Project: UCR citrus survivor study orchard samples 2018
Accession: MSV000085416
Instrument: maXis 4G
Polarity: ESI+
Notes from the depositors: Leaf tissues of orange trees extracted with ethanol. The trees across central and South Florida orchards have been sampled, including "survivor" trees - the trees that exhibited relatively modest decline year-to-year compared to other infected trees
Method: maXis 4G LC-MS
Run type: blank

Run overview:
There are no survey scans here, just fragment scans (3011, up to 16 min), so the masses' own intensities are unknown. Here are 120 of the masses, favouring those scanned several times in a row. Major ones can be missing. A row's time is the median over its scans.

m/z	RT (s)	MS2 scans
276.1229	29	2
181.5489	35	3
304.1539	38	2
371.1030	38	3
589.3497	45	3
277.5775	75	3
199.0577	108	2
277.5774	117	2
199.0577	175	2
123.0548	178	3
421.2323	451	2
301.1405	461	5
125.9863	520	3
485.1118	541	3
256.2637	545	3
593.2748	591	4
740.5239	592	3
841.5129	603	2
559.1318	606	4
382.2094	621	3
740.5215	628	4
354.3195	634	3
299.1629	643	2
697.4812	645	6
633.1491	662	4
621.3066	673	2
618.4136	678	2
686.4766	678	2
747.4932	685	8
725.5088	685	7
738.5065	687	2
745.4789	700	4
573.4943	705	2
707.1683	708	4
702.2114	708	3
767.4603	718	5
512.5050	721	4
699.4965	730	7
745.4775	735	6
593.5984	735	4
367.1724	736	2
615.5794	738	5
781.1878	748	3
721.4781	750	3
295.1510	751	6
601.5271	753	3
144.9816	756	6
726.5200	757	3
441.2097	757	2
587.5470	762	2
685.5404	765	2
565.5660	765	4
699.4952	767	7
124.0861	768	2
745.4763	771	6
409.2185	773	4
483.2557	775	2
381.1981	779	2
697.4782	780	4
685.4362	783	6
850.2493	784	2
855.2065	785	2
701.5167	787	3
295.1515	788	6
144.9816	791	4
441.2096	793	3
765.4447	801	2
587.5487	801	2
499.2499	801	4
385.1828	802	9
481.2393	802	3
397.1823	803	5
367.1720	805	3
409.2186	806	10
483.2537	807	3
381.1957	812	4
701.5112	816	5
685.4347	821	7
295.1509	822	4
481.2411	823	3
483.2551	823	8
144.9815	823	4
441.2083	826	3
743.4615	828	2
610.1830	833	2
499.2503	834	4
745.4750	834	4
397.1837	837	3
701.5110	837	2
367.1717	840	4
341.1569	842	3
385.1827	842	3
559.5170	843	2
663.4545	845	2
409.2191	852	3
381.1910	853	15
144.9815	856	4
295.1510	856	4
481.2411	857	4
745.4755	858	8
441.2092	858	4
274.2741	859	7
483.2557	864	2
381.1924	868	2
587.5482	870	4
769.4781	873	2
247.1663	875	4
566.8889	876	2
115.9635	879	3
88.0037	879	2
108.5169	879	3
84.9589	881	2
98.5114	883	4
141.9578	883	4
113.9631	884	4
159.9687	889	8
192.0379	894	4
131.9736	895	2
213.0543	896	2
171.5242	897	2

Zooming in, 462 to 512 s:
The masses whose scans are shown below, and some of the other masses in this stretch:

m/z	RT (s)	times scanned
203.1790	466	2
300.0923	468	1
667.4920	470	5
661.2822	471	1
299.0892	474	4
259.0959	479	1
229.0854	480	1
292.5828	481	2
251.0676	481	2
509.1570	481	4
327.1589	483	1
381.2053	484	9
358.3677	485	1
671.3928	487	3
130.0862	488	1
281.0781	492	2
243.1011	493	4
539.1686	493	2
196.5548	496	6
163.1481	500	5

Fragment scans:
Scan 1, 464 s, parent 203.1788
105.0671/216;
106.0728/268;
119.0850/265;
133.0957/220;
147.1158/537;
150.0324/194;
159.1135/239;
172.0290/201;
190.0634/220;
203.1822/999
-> Losses from the precursor: C4H8 to 147.1158. Low-mass fragments fit 119.0850 C9H11+. Formula: undetermined. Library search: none.

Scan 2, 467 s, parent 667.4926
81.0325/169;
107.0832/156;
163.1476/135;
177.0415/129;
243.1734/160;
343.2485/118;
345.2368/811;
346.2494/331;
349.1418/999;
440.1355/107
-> Low-mass fragments fit 163.1476 C12H19+. Formula: undetermined. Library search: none.

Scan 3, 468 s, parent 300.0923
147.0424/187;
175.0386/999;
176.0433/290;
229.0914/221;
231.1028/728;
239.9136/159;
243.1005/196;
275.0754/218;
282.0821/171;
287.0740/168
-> Losses from the precursor: H2O to 282.0821. Formula: undetermined. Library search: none.

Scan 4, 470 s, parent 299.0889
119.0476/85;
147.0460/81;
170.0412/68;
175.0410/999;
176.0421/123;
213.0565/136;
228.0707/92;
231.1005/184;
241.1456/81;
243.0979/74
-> Best ion formula, uncertain: C15H16NaO5+. This scan alone may not settle the call. Some main peaks are unassigned, so the spectrum may be mixed.

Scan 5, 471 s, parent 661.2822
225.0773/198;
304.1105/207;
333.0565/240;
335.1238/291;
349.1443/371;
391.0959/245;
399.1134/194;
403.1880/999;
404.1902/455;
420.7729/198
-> Tentative formulas, best first: C29H45N2O15+ 0.30. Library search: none.

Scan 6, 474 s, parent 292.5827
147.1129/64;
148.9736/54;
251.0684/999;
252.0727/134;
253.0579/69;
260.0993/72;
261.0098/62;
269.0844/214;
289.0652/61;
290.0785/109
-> Formula: undetermined. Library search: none.

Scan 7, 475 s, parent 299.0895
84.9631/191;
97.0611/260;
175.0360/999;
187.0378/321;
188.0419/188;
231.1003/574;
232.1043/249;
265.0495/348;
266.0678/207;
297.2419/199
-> Best ion formula, uncertain: C15H16NaO5+.

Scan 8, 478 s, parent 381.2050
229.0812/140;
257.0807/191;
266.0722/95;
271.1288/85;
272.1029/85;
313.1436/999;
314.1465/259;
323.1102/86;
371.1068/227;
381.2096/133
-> Best ion formula, uncertain: C22H30NaO4+. This scan alone may not settle the call.

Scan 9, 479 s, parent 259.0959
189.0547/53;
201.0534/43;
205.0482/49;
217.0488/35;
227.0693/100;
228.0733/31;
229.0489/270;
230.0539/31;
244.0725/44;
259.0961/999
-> Ion formula C15H15O4+; adduct and structure open. Likely class: Coumarins and derivatives.
Assigned peaks: 189.0547 = C11H9O3+ loss of C4H6O; 201.0534 = C12H9O3+ loss of C3H6O; 217.0488 = C12H9O4+ loss of C3H6; 227.0693 = C14H11O3+ loss of CH4O; 229.0489 = C13H9O4+ loss of C2H6; 244.0725 = C14H12O4+•; 259.0961 = C15H15O4+ precursor

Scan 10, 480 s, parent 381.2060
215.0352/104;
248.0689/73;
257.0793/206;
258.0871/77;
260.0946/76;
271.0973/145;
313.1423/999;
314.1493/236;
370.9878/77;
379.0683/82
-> Best ion formula, uncertain: C24H29O4+.
Assigned peaks: 257.0793 = C15H13O4+; 271.0973 = C16H15O4+; 313.1423 = C19H21O4+ loss of C5H8; 314.1493 = C19H22O4+•
Chance of each structure for C24H28O4 [M+H]+: 0.08 Kinocoumarin, C=CC(C)(C)C1=Cc2c(c(C(C)(C)C=C)c3oc(=O)ccc3c2O)OC1(C)C; 0.08 Ponfolin, C=CC(C)(C)Oc1c2c(c(C(C)(C)C=C)c3oc(=O)ccc13)OC(C)(C)C=C2; 0.03 CC(C)=CCc1cc2c(O)c3c(c(CC=C(C)C)c2oc1=O)OC(C)(C)C=C3; 0.81 other

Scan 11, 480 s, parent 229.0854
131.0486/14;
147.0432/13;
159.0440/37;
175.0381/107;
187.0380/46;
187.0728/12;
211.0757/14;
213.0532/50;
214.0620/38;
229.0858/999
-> Likely formula C14H12O3 ([M+H]+, ion C14H13O3+).
Assigned peaks: 131.0486 = C9H7O+ loss of C5H6O2; 147.0432 = C9H7O2+ loss of C5H6O; 159.0440 = C10H7O2+ loss of C4H6O; 175.0381 = C10H7O3+ loss of C4H6; 187.0380 = C11H7O3+ loss of C3H6; 211.0757 = C14H11O2+ loss of H2O; 214.0620 = C13H10O3+•; 229.0858 = C14H13O3+ precursor
Chance of each structure for C14H12O3 [M+H]+: 0.19 Seselin, CC1(C)C=Cc2c(ccc3ccc(=O)oc23)O1; 0.11 Xanthyletin, CC1(C)C=Cc2cc3ccc(=O)oc3cc2O1; 0.70 other

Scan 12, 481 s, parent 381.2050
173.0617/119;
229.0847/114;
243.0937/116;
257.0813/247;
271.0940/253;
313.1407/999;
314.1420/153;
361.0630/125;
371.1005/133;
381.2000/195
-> Best ion formula, uncertain: C22H30NaO4+. This scan alone may not settle the call.
Assigned peaks: 229.0847 = C14H13O3+; 271.0940 = C14H16NaO4+; 313.1407 = C17H22NaO4+ loss of C5H8; 381.2000 = C22H30NaO4+ precursor

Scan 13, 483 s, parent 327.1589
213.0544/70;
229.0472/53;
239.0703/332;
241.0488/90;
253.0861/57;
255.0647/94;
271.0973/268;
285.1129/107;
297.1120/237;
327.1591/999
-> Likely formula C20H22O4 ([M+H]+, ion C20H23O4+).
Assigned peaks: 213.0544 = C13H9O3+; 239.0703 = C15H11O3+ loss of C5H12O; 241.0488 = C14H9O4+ loss of C6H14; 253.0861 = C16H13O3+ loss of C4H10O; 255.0647 = C15H11O4+ loss of C5H12; 271.0973 = C16H15O4+ loss of C4H8; 285.1129 = C17H17O4+ loss of C3H6; 297.1120 = C18H17O4+ loss of C2H6; 327.1591 = C20H23O4+ precursor
Chance of each structure for C20H22O4 [M+H]+: 0.29 Dentatin, C=CC(C)(C)c1c2c(c(OC)c3ccc(=O)oc13)C=CC(C)(C)O2; 0.17 C=CC(C)(C)c1c(OC)c2c(c3ccc(=O)oc13)OC(C)(C)C=C2; 0.54 other

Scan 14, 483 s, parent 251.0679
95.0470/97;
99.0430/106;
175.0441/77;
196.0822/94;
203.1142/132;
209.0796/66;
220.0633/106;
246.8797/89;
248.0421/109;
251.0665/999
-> Ion formula C14H12NaO3+; adduct and structure open. This ion alone may not settle the call.

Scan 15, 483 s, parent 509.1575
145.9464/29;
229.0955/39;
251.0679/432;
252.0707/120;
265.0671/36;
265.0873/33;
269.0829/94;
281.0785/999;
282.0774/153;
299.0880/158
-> Likely formula C29H26O7 ([M+Na]+, ion C29H26NaO7+). This scan alone may not settle the call.
Assigned peaks: 251.0679 = C14H12NaO3+; 281.0785 = C15H14NaO4+; 299.0880 = C15H16NaO5+

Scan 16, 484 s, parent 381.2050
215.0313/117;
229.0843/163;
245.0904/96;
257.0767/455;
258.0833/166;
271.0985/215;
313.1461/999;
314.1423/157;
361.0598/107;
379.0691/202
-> Best ion formula, uncertain: C22H30NaO4+. This scan alone may not settle the call.

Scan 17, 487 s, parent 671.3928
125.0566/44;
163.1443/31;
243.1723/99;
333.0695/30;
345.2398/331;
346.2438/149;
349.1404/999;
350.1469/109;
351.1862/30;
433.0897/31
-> [M+H]+ of C38H50N6O5; a weak lead is COc1ccc(C23CCC(CN(C(=O)C4CCC(OC(=O)N5CC(O)C5)CC4)c4nccc(-c5cnn(C(C)C)c5)n4)(CC2)CC3)cc1C or something close to it. This scan alone may not settle the call.
Assigned peaks: 349.1404 = C18H17N6O2+; 350.1469 = C15H20N5O5+

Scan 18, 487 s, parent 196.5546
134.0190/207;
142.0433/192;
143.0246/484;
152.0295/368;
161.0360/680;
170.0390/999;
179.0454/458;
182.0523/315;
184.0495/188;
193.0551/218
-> Formula: undetermined. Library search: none.

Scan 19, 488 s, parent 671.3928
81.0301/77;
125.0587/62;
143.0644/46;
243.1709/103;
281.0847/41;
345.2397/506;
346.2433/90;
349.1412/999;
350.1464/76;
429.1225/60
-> [M+H]+ of C38H50N6O5; a weak lead is COc1ccc(C23CCC(CN(C(=O)C4CCC(OC(=O)N5CC(O)C5)CC4)c4nccc(-c5cnn(C(C)C)c5)n4)(CC2)CC3)cc1C or something close to it. This scan alone may not settle the call.
Assigned peaks: 125.0587 = C7H9O2+; 243.1709 = C12H23N2O3+; 349.1412 = C18H17N6O2+

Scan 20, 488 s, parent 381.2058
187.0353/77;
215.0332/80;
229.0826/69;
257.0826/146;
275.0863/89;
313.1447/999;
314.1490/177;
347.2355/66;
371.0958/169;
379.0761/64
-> Best ion formula, uncertain: C24H29O4+.
Assigned peaks: 215.0332 = C12H7O4+; 313.1447 = C19H21O4+ loss of C5H8

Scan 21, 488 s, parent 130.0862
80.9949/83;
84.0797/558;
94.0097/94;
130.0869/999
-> Ion formula C6H12NO2+; adduct and structure open.

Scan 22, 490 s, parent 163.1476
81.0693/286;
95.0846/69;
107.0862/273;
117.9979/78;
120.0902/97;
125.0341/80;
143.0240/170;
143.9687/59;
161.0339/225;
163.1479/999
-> Best ion formula, uncertain: C12H19+.
Assigned peaks: 81.0693 = C6H9+ loss of C6H10; 95.0846 = C7H11+ loss of C5H8; 107.0862 = C8H11+ loss of C4H8; 163.1479 = C12H19+ precursor
Chance of each structure for C12H18 [M+H]+: 0.16 discodiene, CC1CCCC2=CC=CCC21C; 0.05 2,6-dimethyl-1,2,4a,5,8,8a-hexahydronaphthalene, CC1=CCC2CC(C)C=CC2C1; 0.79 other

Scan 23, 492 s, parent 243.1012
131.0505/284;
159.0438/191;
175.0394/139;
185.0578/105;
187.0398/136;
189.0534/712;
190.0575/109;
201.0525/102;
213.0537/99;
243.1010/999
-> Ion formula C15H15O3+; adduct and structure open. This scan alone may not settle the call.

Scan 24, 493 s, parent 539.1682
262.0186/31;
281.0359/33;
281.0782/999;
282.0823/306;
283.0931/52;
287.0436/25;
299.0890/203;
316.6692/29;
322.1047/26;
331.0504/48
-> Ion formula C30H28NaO8+; adduct and structure open.
Assigned peaks: 281.0782 = C15H14NaO4+; 283.0931 = C15H16NaO4+; 299.0890 = C15H16NaO5+

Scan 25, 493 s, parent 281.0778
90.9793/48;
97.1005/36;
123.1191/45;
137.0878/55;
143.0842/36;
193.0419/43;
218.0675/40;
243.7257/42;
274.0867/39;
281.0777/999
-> Best ion formula, uncertain: C15H14NaO4+. This scan alone may not settle the call.

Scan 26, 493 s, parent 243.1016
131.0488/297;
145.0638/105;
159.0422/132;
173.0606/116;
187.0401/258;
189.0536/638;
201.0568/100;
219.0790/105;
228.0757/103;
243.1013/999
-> Ion formula C15H15O3+; adduct and structure open. This scan alone may not settle the call.

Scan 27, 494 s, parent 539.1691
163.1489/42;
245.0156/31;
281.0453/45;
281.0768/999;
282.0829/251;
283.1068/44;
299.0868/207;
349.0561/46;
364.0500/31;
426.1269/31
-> Ion formula C30H28NaO8+; adduct and structure open. This scan alone may not settle the call.
Assigned peaks: 163.1489 = C12H19+; 281.0453 = C16H9O5+; 281.0768 = C15H14NaO4+

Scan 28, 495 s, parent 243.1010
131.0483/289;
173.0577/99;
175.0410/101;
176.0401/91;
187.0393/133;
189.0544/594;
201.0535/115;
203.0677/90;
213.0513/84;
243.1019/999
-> Likely formula C15H14O3 ([M+H]+, ion C15H15O3+). This scan alone may not settle the call.
Assigned peaks: 131.0483 = C9H7O+; 187.0393 = C11H7O3+ loss of C4H8; 189.0544 = C11H9O3+ loss of C4H6; 201.0535 = C12H9O3+ loss of C3H6; 243.1019 = C15H15O3+ precursor
Chance of each structure for C15H16O4 [M+H-H2O]+: 0.19 Auraptenol, C=C(C)C(O)Cc1c(OC)ccc2ccc(=O)oc12; 0.81 other

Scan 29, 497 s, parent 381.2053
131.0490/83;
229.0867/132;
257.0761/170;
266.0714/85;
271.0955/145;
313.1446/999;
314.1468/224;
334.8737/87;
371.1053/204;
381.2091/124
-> Tentative formulas, best first: C24H29O4+ 0.11. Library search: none.

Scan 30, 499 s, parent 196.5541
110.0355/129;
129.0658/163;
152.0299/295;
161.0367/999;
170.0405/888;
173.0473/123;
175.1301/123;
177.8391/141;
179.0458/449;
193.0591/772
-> Formula: undetermined. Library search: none.

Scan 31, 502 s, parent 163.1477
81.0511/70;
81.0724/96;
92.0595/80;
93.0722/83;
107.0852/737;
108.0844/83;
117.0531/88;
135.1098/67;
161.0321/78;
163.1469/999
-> Ion formula C12H19+; adduct and structure open. This scan alone may not settle the call.
Assigned peaks: 107.0852 = C8H11+ loss of C4H8; 163.1469 = C12H19+ precursor

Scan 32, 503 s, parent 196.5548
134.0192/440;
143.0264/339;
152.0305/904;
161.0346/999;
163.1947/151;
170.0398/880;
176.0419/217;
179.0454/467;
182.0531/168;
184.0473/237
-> Formula: undetermined. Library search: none.

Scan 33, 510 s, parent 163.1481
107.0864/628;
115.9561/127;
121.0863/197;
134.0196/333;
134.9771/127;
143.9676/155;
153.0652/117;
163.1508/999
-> Losses from the precursor: C4H8 to 107.0864. Formula: undetermined. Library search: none.

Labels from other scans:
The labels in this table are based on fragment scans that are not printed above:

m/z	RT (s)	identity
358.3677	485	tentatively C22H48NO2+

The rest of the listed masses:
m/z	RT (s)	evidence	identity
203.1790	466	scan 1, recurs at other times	no label (perhaps background, or a peak's tail)
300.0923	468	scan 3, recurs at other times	no label (perhaps background, or a peak's tail)
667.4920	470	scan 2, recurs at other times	no label (perhaps background, or a peak's tail)
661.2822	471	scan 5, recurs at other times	no label (perhaps background, or a peak's tail)
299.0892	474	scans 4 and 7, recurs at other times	tentatively C15H16NaO5+ (the spectrum may be mixed) (perhaps background, or a peak's tail)
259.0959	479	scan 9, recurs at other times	C15H15O4+ (perhaps background, or a peak's tail)
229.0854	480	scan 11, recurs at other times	probably C14H12O3 [M+H]+ (perhaps background, or a peak's tail)
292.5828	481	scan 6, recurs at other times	no label (perhaps background, or a peak's tail)
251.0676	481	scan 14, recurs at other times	probably C14H12NaO3+ (perhaps background, or a peak's tail)
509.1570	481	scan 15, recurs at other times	probably C29H26O7 [M+Na]+ (perhaps background, or a peak's tail)
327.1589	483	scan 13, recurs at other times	probably C20H22O4 [M+H]+ (perhaps background, or a peak's tail)
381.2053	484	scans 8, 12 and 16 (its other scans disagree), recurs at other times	tentatively C22H30NaO4+ (perhaps background, or a peak's tail)
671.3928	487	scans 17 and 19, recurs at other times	tentatively COc1ccc(C23CCC(CN(C(=O)C4CCC(OC(=O)N5CC(O)C5)CC4)c4nccc(-c5cnn(C(C)C)c5)n4)(CC2)CC3)cc1C or an isomer, C38H50N6O5 [M+H]+ (perhaps background, or a peak's tail)
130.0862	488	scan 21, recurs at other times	probably C6H12NO2+ (perhaps background, or a peak's tail)
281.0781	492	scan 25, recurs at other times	tentatively C15H14NaO4+ (perhaps background, or a peak's tail)
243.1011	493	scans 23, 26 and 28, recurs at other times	probably C15H14O3 [M+H]+ (perhaps background, or a peak's tail)
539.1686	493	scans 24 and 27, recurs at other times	C30H28NaO8+ (perhaps background, or a peak's tail)
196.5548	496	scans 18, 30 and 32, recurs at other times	no label (perhaps background, or a peak's tail)
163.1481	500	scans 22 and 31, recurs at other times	tentatively C12H19+ (perhaps background, or a peak's tail)